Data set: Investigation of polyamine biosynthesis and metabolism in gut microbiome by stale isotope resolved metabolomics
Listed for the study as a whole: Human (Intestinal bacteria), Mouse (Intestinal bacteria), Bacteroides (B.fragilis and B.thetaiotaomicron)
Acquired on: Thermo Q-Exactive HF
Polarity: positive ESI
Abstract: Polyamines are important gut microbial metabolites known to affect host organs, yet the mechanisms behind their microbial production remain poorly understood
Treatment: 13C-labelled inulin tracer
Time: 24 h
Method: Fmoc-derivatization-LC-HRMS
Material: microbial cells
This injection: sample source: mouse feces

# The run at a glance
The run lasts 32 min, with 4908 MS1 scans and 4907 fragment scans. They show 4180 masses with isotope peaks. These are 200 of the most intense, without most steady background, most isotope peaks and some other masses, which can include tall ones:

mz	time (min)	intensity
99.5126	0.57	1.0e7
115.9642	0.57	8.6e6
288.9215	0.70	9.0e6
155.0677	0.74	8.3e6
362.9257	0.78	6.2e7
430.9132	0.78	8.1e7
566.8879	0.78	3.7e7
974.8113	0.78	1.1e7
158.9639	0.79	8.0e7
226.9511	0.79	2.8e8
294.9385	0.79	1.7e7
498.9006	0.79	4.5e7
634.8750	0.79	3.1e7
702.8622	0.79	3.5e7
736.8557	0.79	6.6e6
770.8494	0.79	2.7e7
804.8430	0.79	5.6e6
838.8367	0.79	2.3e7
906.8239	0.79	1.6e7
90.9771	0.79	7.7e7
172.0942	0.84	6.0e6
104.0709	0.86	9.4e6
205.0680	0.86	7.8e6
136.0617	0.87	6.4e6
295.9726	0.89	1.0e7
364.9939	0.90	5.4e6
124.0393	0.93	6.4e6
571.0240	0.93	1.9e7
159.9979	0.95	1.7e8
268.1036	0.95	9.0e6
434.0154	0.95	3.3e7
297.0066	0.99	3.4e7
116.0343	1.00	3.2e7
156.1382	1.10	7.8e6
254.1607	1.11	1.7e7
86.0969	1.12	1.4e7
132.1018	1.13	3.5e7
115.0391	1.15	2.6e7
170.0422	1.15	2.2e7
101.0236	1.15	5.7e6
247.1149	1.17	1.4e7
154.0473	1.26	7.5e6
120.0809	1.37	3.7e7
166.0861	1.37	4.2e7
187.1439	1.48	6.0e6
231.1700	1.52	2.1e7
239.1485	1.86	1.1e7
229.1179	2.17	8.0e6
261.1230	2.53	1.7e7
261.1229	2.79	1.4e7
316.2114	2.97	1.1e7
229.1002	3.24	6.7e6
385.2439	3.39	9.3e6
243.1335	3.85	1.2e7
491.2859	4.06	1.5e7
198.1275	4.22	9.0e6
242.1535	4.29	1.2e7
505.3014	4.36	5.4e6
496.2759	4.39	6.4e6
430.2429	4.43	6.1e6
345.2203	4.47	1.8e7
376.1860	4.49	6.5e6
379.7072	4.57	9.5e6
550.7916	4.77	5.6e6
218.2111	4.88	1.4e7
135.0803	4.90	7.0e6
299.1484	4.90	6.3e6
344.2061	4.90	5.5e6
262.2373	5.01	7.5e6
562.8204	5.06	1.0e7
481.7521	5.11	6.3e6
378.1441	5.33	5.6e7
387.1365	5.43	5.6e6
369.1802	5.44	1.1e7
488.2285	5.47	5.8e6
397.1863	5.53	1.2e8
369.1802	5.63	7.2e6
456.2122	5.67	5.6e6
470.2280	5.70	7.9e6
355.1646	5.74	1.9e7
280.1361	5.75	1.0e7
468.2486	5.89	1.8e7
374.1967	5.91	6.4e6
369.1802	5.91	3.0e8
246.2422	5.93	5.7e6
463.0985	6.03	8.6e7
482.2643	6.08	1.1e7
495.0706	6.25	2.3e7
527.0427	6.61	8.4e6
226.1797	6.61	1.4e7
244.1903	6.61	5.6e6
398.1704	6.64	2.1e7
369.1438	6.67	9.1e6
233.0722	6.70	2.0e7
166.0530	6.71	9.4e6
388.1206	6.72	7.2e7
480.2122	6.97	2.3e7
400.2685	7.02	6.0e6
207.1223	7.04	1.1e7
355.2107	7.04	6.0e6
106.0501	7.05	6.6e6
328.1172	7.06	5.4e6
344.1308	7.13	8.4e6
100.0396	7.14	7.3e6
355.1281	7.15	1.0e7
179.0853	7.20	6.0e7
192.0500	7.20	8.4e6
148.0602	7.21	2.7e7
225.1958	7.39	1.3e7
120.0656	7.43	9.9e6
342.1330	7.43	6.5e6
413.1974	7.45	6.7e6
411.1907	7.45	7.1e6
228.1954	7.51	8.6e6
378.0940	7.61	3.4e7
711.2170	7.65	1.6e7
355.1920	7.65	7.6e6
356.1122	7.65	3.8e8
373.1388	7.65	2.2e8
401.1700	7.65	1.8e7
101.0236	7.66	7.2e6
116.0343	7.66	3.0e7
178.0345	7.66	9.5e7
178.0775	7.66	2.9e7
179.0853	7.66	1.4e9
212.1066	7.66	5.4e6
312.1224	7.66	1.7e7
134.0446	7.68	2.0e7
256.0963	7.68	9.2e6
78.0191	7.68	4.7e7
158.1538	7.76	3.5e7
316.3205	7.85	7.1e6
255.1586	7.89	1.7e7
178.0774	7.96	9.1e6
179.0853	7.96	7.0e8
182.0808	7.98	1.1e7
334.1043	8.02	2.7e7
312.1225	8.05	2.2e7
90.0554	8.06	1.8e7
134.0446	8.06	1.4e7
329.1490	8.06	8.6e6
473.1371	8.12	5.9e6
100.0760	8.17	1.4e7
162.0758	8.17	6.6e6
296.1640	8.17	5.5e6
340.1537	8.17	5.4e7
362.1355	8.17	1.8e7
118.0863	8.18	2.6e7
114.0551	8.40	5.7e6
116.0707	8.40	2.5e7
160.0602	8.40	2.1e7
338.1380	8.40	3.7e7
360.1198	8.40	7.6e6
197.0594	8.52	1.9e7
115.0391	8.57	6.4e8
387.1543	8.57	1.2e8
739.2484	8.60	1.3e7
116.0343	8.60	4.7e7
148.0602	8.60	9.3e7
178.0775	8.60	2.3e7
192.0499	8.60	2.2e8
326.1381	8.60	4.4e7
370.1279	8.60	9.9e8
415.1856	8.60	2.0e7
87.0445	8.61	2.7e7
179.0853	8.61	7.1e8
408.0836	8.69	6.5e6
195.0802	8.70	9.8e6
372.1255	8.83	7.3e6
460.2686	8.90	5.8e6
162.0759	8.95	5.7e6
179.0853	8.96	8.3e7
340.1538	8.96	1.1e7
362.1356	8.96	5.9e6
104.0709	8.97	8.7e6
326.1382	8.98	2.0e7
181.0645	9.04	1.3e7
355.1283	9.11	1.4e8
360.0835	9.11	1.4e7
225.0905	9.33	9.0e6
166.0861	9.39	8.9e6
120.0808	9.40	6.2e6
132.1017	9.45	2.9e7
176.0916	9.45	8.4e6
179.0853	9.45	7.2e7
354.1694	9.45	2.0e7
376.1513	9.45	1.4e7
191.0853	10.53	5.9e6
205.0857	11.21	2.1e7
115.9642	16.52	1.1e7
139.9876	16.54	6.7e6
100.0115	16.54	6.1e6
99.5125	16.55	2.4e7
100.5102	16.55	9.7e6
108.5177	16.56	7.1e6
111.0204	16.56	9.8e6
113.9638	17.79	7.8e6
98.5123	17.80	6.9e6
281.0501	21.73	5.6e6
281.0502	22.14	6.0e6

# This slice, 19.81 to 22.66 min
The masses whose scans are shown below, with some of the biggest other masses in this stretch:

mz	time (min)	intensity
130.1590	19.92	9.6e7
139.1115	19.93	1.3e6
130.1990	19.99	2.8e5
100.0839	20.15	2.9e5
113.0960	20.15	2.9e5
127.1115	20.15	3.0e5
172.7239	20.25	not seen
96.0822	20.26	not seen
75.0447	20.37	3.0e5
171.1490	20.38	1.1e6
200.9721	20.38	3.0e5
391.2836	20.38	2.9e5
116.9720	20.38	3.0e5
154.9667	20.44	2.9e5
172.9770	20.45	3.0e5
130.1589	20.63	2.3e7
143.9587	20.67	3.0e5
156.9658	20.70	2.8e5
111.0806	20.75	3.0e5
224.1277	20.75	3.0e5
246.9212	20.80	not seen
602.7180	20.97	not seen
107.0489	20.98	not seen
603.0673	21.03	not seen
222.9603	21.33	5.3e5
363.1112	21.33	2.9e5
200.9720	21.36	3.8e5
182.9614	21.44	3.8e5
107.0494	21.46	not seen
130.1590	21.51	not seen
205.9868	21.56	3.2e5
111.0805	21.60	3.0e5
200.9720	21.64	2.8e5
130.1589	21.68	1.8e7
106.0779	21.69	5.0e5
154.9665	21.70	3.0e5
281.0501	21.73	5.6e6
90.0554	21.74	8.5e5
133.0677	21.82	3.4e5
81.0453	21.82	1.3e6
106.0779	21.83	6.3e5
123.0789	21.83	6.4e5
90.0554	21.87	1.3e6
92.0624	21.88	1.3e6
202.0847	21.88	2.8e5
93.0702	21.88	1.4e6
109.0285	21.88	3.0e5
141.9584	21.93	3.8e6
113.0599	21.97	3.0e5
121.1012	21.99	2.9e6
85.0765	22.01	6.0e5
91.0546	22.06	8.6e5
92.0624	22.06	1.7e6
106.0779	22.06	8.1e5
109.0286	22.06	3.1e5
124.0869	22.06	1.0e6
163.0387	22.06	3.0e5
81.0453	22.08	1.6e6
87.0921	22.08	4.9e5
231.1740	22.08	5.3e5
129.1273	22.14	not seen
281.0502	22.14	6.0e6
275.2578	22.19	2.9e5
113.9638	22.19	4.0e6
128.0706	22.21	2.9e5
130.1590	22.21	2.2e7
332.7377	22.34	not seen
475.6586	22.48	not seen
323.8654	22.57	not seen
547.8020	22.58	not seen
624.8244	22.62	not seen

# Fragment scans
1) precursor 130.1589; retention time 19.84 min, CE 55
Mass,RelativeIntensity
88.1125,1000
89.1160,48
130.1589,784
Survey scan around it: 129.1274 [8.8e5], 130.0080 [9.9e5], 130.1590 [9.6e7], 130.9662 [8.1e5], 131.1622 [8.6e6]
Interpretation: The ion is C8H20N+. Estimated probability 1.00. Class: Organonitrogen compounds.
Fragment ions: m/z 130.1589 C8H20N+ precursor; m/z 88.1125 C5H14N+ (loss of C3H6)

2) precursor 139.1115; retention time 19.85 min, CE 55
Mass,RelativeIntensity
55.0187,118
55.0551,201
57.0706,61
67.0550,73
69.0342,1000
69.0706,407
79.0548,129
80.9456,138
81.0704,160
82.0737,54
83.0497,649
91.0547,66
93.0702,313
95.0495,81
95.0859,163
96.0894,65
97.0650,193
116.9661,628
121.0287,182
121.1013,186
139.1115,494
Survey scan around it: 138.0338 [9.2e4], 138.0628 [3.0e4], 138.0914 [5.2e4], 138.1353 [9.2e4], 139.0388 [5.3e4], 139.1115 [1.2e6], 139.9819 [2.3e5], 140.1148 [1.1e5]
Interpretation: C9H15O+; most likely C9H14O as [M+H]+. No structure assigned. Estimated probability 0.95.
Fragment ions: m/z 139.1115 C9H15O+ precursor; m/z 121.1013 C9H13+ (loss of H2O); m/z 97.0650 C6H9O+ (loss of C3H6); m/z 95.0859 C7H11+ (loss of C2H4O); m/z 95.0495 C6H7O+ (loss of C3H8); m/z 93.0702 C7H9+ (loss of C2H6O); m/z 91.0547 C7H7+; m/z 83.0497 C5H7O+ (loss of C4H8); m/z 81.0704 C6H9+ (loss of C3H6O); m/z 79.0548 C6H7+ (loss of C3H8O); m/z 69.0706 C5H9+ (loss of C4H6O); m/z 69.0342 C4H5O+ (loss of C5H10); m/z 67.0550 C5H7+ (loss of C4H8O); m/z 57.0706 C4H9+ (loss of C5H6O); m/z 55.0551 C4H7+ (loss of C5H8O); m/z 55.0187 C3H3O+ (loss of C6H12)

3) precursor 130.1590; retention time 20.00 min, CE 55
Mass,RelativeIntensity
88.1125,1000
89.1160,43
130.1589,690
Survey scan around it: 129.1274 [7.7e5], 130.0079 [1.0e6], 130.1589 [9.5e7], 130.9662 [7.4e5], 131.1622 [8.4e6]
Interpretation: The ion is C8H20N+. Estimated probability 1.00. Class: Organonitrogen compounds.
Fragment ions: m/z 130.1589 C8H20N+ precursor; m/z 88.1125 C5H14N+ (loss of C3H6)

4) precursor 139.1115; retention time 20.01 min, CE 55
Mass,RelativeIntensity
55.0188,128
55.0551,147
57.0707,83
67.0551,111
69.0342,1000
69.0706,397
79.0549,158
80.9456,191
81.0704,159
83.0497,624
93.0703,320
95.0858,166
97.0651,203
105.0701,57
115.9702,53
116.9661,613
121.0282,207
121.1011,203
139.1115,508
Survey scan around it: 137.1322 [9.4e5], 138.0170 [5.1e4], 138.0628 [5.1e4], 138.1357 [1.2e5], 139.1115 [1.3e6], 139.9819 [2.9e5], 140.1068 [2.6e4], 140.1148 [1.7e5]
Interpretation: C9H15O+; most likely C9H14O as [M+H]+. No structure assigned. Estimated probability 0.95.
Fragment ions: m/z 139.1115 C9H15O+ precursor; m/z 121.1011 C9H13+ (loss of H2O); m/z 105.0701 C8H9+; m/z 97.0651 C6H9O+ (loss of C3H6); m/z 95.0858 C7H11+ (loss of C2H4O); m/z 93.0703 C7H9+ (loss of C2H6O); m/z 83.0497 C5H7O+ (loss of C4H8); m/z 81.0704 C6H9+ (loss of C3H6O); m/z 79.0549 C6H7+ (loss of C3H8O); m/z 69.0706 C5H9+ (loss of C4H6O); m/z 69.0342 C4H5O+ (loss of C5H10); m/z 67.0551 C5H7+ (loss of C4H8O); m/z 57.0707 C4H9+ (loss of C5H6O); m/z 55.0551 C4H7+ (loss of C5H8O); m/z 55.0188 C3H3O+ (loss of C6H12)

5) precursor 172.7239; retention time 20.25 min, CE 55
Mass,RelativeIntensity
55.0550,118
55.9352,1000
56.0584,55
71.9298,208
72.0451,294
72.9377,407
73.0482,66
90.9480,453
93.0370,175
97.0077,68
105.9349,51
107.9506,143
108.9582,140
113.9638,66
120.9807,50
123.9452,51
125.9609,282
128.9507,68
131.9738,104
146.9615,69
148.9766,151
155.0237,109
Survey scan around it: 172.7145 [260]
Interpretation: Reads as inorganic or metal-containing ion. Estimated probability 0.65.

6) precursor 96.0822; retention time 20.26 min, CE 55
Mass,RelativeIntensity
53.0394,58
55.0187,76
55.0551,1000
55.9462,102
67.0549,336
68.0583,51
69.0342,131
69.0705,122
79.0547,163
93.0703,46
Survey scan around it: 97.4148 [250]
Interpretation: Precursor loses NH3 to 79.0547, HCN to 69.0705. Low-mass fragments fit 79.0547 C6H7+. No confident formula. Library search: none.

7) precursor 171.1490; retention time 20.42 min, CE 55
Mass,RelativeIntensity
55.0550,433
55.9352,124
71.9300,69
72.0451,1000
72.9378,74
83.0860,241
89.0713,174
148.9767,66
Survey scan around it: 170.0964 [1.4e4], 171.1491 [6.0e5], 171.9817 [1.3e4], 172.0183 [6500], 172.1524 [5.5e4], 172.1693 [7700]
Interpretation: C9H19N2O+; most likely C9H18N2O as [M+H]+. No structure assigned. Estimated probability 0.96.
Structure candidates for C9H18N2O [M+H]+, most likely first: 3-Cyclohexyl-1,1-dimethylurea, CN(C)C(=O)NC1CCCCC1 (0.25); something else (0.75)
Fragment ions: m/z 89.0713 C3H9N2O+ (loss of C6H10); m/z 83.0860 C6H11+ (loss of C3H8N2O); m/z 72.0451 C3H6NO+ (loss of C6H13N); m/z 55.0550 C4H7+

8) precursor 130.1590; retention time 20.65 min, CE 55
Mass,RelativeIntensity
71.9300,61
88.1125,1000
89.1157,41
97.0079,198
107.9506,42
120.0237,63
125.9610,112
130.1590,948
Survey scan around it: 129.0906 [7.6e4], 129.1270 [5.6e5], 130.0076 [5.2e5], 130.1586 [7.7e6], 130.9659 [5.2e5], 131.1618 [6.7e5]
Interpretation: The ion is C8H20N+. Estimated probability 0.97. Class: Organonitrogen compounds.
Fragment ions: m/z 130.1590 C8H20N+ precursor; m/z 88.1125 C5H14N+ (loss of C3H6)

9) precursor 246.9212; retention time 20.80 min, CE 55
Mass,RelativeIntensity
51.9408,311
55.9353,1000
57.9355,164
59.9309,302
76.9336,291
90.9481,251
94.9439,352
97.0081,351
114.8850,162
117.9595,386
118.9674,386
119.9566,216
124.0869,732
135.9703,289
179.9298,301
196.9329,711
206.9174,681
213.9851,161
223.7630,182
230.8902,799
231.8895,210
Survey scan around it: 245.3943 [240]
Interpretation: Reads as inorganic or metal-containing ion. Estimated probability 0.65.

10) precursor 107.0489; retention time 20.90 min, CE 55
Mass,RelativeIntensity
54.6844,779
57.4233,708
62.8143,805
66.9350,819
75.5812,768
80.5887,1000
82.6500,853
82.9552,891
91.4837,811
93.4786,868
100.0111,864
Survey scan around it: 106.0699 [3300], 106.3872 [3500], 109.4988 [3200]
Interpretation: Ion formula probably C7H7O+. Much of the strong signal is not assigned to this ion.

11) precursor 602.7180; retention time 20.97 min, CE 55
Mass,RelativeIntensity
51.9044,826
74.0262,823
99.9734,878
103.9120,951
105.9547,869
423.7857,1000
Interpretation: Reads as inorganic or metal-containing ion. Estimated probability 0.65.

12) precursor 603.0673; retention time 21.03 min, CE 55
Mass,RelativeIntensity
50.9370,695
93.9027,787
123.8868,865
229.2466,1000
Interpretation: Reads as inorganic or metal-containing ion. Estimated probability 0.65.

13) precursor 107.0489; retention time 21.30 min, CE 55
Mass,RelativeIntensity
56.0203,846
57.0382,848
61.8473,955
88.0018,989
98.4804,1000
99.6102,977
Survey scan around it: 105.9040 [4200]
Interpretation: Ion formula probably C7H7O+. Much of the strong signal is not assigned to this ion.

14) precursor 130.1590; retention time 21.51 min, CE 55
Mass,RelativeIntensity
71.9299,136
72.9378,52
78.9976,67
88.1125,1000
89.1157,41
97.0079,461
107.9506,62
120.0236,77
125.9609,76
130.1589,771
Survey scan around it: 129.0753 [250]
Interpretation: The ion is C8H20N+. Estimated probability 0.97. Class: Organonitrogen compounds.
Fragment ions: m/z 130.1589 C8H20N+ precursor; m/z 88.1125 C5H14N+ (loss of C3H6)

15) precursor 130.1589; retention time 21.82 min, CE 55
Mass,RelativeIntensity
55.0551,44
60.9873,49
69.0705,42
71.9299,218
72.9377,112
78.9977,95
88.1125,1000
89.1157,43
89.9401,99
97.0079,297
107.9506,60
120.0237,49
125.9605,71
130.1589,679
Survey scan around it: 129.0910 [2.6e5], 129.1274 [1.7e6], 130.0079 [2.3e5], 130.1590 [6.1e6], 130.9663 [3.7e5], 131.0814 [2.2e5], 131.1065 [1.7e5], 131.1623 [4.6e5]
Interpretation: The ion is C8H20N+. Estimated probability 0.97. Class: Organonitrogen compounds.
Fragment ions: m/z 130.1589 C8H20N+ precursor; m/z 88.1125 C5H14N+ (loss of C3H6); m/z 69.0705 C5H9+; m/z 55.0551 C4H7+

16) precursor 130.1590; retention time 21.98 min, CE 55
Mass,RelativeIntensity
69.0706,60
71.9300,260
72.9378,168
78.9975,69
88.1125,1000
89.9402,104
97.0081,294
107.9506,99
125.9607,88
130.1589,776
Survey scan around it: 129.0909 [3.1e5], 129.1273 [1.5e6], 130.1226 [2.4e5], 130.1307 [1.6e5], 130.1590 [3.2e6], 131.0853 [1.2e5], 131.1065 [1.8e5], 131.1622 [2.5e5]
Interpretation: The ion is C8H20N+. Estimated probability 0.97. Class: Organonitrogen compounds.
Fragment ions: m/z 130.1589 C8H20N+ precursor; m/z 88.1125 C5H14N+ (loss of C3H6); m/z 69.0706 C5H9+

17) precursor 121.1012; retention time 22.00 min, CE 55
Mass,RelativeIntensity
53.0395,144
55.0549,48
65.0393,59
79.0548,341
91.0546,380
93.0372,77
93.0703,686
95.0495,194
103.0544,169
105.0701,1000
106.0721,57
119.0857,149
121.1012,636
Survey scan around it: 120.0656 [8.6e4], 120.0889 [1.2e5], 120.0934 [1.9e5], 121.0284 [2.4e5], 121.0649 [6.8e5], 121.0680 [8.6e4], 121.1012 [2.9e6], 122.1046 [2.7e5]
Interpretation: The ion is C9H13+. Estimated probability 1.00. Class: Benzene and substituted derivatives.
Fragment ions: m/z 121.1012 C9H13+ precursor; m/z 105.0701 C8H9+ (loss of CH4); m/z 93.0703 C7H9+ (loss of C2H4); m/z 91.0546 C7H7+ (loss of C2H6); m/z 79.0548 C6H7+ (loss of C3H6); m/z 65.0393 C5H5+ (loss of C4H8); m/z 55.0549 C4H7+ (loss of C5H6); m/z 53.0395 C4H5+ (loss of C5H8)

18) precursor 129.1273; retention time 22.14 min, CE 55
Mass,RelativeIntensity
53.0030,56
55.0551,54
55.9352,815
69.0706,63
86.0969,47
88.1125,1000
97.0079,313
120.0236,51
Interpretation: Ion formula probably C8H17O+. This spectrum alone may not be enough to confirm it. Much of the strong signal is not assigned to this ion.

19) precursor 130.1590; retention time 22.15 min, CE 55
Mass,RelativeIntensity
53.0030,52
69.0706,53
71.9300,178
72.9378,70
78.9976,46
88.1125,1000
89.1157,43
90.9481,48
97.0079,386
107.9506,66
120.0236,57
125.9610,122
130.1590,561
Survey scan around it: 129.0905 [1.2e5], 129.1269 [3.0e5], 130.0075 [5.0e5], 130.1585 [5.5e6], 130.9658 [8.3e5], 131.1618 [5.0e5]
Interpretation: The ion is C8H20N+. Estimated probability 0.97. Class: Organonitrogen compounds.
Fragment ions: m/z 130.1590 C8H20N+ precursor; m/z 88.1125 C5H14N+ (loss of C3H6); m/z 69.0706 C5H9+

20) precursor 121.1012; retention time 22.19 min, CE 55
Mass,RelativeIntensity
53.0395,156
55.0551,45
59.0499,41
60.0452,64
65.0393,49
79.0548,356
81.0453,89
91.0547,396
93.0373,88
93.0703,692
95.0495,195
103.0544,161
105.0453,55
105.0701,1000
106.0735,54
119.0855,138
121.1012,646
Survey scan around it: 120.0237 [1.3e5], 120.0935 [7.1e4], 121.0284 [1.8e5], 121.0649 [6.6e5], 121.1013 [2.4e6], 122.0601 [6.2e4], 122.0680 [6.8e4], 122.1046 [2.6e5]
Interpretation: The ion is C9H13+. Estimated probability 1.00.
Structure candidates for C9H14O [M+H-H2O]+, most likely first: cyclonona-2,6-dien-1-ol, OC1C=CCCC=CCC1 (0.05); nona-3,5,7-trien-2-ol, CC=CC=CC=CC(C)O (0.03); something else (0.92)
Fragment ions: m/z 121.1012 C9H13+ precursor; m/z 105.0701 C8H9+ (loss of CH4); m/z 93.0703 C7H9+ (loss of C2H4); m/z 91.0547 C7H7+ (loss of C2H6); m/z 79.0548 C6H7+ (loss of C3H6); m/z 65.0393 C5H5+ (loss of C4H8); m/z 55.0551 C4H7+ (loss of C5H6); m/z 53.0395 C4H5+ (loss of C5H8)

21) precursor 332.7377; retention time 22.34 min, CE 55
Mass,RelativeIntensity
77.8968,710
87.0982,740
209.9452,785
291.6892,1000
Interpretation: Reads as inorganic or metal-containing ion. Estimated probability 0.65.

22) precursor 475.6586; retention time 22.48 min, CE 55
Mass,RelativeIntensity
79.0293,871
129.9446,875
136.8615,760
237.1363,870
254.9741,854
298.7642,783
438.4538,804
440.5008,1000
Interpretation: Reads as inorganic or metal-containing ion. Estimated probability 0.65.

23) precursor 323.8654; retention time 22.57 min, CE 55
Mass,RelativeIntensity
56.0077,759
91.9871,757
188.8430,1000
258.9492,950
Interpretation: Reads as inorganic or metal-containing ion. Estimated probability 0.65.

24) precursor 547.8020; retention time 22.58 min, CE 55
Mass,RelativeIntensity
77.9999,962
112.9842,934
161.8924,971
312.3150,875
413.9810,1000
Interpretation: Reads as inorganic or metal-containing ion. Estimated probability 0.65.

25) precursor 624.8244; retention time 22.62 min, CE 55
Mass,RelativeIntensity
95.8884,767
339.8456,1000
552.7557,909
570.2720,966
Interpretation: Reads as inorganic or metal-containing ion. Estimated probability 0.65.

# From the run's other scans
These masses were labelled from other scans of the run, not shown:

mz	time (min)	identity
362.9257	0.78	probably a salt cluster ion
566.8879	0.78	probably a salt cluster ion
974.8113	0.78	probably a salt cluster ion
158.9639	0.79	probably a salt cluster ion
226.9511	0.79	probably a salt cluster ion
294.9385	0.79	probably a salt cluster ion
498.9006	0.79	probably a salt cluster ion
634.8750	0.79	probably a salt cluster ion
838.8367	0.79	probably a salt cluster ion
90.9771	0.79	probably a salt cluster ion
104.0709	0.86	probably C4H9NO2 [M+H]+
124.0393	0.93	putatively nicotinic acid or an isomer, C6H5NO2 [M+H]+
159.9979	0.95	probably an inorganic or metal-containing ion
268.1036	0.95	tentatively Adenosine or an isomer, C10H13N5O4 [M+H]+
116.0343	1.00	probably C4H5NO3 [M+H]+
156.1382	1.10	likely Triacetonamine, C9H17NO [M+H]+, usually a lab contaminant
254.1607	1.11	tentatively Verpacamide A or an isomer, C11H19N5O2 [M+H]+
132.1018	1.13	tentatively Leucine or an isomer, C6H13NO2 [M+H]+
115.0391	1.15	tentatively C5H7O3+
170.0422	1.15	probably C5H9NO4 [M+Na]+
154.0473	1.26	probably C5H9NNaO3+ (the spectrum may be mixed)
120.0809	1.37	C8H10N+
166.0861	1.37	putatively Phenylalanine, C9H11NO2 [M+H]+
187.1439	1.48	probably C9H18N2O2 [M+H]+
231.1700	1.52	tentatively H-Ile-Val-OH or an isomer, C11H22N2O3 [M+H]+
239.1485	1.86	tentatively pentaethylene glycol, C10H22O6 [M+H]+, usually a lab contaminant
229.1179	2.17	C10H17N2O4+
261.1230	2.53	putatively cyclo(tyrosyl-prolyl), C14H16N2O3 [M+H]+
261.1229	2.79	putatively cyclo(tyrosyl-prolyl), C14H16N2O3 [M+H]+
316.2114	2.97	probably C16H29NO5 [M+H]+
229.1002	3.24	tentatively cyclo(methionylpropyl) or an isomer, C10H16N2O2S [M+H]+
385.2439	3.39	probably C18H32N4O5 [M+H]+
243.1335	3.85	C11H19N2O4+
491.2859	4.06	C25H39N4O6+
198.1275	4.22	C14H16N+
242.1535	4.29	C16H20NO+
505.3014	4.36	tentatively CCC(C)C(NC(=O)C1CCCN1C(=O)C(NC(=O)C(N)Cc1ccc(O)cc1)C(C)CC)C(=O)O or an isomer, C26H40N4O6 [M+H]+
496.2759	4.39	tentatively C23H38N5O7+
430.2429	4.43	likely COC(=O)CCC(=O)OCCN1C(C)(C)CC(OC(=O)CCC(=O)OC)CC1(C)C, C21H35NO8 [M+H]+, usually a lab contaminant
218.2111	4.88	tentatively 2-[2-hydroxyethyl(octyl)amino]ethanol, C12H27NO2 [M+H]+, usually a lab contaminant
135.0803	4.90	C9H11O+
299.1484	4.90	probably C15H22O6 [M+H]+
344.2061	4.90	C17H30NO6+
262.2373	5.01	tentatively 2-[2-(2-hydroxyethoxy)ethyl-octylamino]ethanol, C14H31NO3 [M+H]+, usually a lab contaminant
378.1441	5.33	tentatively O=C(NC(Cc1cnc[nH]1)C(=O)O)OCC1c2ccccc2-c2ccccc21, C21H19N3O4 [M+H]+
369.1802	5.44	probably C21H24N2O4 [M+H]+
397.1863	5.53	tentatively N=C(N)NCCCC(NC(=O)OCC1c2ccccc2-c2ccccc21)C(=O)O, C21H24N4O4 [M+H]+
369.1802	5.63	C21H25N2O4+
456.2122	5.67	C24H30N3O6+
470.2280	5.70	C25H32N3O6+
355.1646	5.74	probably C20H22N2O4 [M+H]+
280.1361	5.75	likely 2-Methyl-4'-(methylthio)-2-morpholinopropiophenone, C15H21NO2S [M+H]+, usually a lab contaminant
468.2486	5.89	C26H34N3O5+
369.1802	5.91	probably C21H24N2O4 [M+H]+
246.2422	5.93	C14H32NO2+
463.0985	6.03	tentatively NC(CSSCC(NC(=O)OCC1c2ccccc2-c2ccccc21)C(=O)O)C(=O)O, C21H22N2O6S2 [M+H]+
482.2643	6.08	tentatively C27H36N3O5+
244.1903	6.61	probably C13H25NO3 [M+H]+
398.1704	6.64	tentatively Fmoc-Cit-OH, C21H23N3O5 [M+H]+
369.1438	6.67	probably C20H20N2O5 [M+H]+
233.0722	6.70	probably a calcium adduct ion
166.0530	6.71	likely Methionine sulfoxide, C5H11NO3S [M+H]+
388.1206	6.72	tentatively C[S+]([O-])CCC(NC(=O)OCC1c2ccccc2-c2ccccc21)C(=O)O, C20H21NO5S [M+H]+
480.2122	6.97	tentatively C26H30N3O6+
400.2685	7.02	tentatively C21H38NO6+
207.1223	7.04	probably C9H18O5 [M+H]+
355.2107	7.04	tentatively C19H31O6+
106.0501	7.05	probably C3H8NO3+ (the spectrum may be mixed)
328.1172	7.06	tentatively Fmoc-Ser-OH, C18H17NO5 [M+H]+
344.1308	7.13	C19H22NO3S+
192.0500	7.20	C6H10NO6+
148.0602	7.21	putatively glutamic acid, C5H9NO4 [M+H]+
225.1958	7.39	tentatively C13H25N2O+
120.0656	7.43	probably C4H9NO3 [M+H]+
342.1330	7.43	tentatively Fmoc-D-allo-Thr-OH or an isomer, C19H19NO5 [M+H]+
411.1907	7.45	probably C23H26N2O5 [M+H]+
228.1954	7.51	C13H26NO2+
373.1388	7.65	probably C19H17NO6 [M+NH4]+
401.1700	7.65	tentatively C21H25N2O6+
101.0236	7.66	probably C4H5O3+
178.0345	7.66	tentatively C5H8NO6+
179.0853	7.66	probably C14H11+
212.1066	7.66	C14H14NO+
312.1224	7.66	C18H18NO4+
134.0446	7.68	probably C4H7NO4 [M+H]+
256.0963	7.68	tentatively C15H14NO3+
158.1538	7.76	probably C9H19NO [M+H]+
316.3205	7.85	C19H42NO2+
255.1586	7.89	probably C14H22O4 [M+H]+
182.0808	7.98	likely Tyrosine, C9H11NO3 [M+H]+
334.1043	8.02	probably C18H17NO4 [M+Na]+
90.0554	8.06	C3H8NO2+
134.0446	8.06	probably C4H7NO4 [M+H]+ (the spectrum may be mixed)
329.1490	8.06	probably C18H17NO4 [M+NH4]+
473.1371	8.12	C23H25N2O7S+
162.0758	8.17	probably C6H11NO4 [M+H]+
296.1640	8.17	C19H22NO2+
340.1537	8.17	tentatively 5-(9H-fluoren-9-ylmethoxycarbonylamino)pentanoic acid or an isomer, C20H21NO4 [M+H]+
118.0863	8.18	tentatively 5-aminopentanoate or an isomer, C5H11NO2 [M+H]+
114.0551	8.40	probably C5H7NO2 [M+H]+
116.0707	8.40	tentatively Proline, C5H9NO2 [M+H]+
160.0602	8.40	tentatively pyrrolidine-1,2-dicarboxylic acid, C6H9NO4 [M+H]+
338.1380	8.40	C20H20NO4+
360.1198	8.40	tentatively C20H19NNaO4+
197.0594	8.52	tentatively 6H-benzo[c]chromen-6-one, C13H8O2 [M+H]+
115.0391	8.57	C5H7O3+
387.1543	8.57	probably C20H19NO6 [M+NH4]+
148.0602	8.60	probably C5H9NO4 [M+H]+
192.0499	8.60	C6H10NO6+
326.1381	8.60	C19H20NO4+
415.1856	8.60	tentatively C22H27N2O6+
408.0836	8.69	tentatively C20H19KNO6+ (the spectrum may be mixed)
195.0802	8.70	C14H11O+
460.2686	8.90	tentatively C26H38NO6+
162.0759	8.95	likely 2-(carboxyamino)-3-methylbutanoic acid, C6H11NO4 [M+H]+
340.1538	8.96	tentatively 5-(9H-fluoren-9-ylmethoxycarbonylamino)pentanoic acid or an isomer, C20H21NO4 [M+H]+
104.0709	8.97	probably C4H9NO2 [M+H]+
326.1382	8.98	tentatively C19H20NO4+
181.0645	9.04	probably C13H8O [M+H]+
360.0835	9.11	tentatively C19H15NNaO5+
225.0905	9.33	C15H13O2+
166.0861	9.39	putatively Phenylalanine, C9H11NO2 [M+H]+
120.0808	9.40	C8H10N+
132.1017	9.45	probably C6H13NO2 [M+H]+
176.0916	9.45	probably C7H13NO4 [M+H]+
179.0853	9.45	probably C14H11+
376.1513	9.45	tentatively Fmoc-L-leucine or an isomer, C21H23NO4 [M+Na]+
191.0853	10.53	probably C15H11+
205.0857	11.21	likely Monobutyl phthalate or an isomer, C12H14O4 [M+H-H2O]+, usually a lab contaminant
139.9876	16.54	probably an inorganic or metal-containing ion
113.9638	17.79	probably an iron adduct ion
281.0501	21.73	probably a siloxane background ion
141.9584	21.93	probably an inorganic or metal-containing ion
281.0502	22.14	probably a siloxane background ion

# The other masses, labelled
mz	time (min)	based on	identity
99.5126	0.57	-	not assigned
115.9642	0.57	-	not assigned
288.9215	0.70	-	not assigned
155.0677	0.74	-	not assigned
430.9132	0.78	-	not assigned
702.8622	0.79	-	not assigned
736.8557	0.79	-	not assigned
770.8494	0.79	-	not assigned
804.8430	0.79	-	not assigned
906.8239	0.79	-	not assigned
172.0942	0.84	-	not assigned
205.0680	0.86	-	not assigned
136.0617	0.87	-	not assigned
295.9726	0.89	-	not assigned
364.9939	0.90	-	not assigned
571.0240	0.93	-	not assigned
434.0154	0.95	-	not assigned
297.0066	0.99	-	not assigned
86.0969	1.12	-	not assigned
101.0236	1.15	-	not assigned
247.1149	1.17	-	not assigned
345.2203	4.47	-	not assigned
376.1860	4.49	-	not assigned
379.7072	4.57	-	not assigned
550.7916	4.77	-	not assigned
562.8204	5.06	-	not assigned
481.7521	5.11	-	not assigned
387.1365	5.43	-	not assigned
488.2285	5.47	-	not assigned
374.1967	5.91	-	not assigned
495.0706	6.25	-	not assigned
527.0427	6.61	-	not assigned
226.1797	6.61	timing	probably [M+H-H2O]+ of the molecule that gives 244.1903 (C13H25NO3)
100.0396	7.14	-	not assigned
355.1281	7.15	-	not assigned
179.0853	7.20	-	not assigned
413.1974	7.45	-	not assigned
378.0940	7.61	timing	probably [M+Na]+ of the molecule that gives 373.1388 (C19H17NO6)
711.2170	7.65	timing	probably [2M+H]+ of the molecule that gives 373.1388 (C19H17NO6)
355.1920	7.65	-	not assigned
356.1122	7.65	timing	probably [M+H]+ of the molecule that gives 373.1388 (C19H17NO6)
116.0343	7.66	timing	probably [M+H-H2O]+ of the molecule that gives 134.0446 (C4H7NO4)
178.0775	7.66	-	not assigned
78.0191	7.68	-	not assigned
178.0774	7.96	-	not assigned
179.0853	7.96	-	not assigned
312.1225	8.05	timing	probably [M+H]+ of the molecule that gives 334.1043 (C18H17NO4)
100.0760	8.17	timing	probably [M+H-H2O]+ of the molecule that gives 118.0863 (tentatively 5-aminopentanoate or an isomer)
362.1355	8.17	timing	probably [M+Na]+ of the molecule that gives 340.1537 (C20H21NO4)
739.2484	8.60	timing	probably [2M+H]+ of the molecule that gives 387.1543 (C20H19NO6)
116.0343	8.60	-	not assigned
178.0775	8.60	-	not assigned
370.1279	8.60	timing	probably [M+H]+ of the molecule that gives 387.1543 (C20H19NO6)
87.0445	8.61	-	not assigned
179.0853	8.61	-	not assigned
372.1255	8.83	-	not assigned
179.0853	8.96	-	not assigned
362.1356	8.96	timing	probably [M+Na]+ of the molecule that gives 340.1538 (C20H21NO4)
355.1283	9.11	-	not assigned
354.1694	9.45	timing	probably [M+H]+ of the molecule that gives 376.1513 (tentatively Fmoc-L-leucine or an isomer)
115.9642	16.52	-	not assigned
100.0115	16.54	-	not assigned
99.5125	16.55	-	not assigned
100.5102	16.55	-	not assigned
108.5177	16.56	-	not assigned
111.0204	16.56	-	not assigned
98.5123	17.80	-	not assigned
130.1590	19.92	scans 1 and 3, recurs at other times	C8H20N+ (perhaps background, or a peak's tail)
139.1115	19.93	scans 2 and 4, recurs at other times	probably C9H14O [M+H]+ (perhaps background, or a peak's tail)
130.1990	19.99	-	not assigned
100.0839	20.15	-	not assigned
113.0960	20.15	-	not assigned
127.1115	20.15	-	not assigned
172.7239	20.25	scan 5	probably an inorganic or metal-containing ion (not in the survey scan, so doubtful)
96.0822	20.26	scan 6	not assigned
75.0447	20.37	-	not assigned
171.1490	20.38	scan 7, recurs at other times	probably C9H18N2O [M+H]+ (perhaps background, or a peak's tail)
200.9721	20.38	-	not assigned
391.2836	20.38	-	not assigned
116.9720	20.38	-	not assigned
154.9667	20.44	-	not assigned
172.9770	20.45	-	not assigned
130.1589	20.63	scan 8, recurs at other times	C8H20N+ (perhaps background, or a peak's tail)
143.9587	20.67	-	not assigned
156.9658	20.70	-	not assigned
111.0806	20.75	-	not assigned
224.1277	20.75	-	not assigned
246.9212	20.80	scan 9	probably an inorganic or metal-containing ion (not in the survey scan, so doubtful)
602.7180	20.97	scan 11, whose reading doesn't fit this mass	not assigned
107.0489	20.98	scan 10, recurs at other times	tentatively C7H7O+ (the spectrum may be mixed) (not in the survey scan, so doubtful) (perhaps background, or a peak's tail)
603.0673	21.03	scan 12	probably an inorganic or metal-containing ion (not in the survey scan, so doubtful)
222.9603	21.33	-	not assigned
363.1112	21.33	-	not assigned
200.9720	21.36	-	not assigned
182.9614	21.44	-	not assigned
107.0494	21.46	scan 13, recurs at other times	tentatively C7H7O+ (the spectrum may be mixed) (not in the survey scan, so doubtful) (perhaps background, or a peak's tail)
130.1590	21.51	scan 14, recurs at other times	C8H20N+ (not in the survey scan, so doubtful) (perhaps background, or a peak's tail)
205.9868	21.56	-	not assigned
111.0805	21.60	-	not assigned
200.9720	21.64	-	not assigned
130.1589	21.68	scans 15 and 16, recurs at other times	C8H20N+ (perhaps background, or a peak's tail)
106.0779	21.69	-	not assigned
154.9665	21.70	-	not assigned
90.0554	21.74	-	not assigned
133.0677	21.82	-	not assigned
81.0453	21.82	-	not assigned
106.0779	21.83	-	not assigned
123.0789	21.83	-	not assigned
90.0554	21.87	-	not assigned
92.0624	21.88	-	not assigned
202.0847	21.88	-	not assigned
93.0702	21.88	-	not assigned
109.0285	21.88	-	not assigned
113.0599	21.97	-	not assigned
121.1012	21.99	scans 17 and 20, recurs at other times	C9H13+ (perhaps background, or a peak's tail)
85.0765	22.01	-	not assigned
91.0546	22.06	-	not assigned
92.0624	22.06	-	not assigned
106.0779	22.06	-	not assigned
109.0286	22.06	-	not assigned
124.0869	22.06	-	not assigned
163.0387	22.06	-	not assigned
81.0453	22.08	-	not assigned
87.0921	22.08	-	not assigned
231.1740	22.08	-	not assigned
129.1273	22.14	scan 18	tentatively C8H17O+ (the spectrum may be mixed) (not in the survey scan, so doubtful)
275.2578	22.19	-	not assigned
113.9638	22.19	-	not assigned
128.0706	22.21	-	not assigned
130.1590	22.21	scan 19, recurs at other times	C8H20N+ (perhaps background, or a peak's tail)
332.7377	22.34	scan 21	probably an inorganic or metal-containing ion (not in the survey scan, so doubtful)
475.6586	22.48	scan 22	probably an inorganic or metal-containing ion (not in the survey scan, so doubtful)
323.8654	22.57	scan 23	probably an inorganic or metal-containing ion (not in the survey scan, so doubtful)
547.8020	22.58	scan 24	probably an inorganic or metal-containing ion (not in the survey scan, so doubtful)
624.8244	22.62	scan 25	probably an inorganic or metal-containing ion (not in the survey scan, so doubtful)

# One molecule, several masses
- At 6.61 min, 2 masses probably come from one molecule, C13H25NO3: 244.1903 [M+H]+ and 226.1797 [M+H-H2O]+.
- At 7.65 min, 4 masses probably come from one molecule, C19H17NO6: 373.1388 [M+NH4]+, 356.1122 [M+H]+, 378.0940 [M+Na]+ and 711.2170 [2M+H]+.
- At 7.68 min, 2 masses probably come from one molecule, C4H7NO4: 134.0446 [M+H]+ and 116.0343 [M+H-H2O]+.
- At 8.02 min, 2 masses probably come from one molecule, C18H17NO4: 334.1043 [M+Na]+ and 312.1225 [M+H]+.
- At 8.17 min, 2 masses probably come from one molecule, tentatively 5-(9H-fluoren-9-ylmethoxycarbonylamino)pentanoic acid or an isomer (C20H21NO4): 340.1537 [M+H]+ and 362.1355 [M+Na]+.
- At 8.18 min, 2 masses probably come from one molecule, tentatively 5-aminopentanoate or an isomer (C5H11NO2): 118.0863 [M+H]+ and 100.0760 [M+H-H2O]+.
- At 8.57 min, 3 masses probably come from one molecule, C20H19NO6: 387.1543 [M+NH4]+, 370.1279 [M+H]+ and 739.2484 [2M+H]+.
- At 8.96 min, 2 masses probably come from one molecule, tentatively 5-(9H-fluoren-9-ylmethoxycarbonylamino)pentanoic acid or an isomer (C20H21NO4): 340.1538 [M+H]+ and 362.1356 [M+Na]+.
- At 9.45 min, 2 masses probably come from one molecule, tentatively Fmoc-L-leucine or an isomer (C21H23NO4): 376.1513 [M+Na]+ and 354.1694 [M+H]+.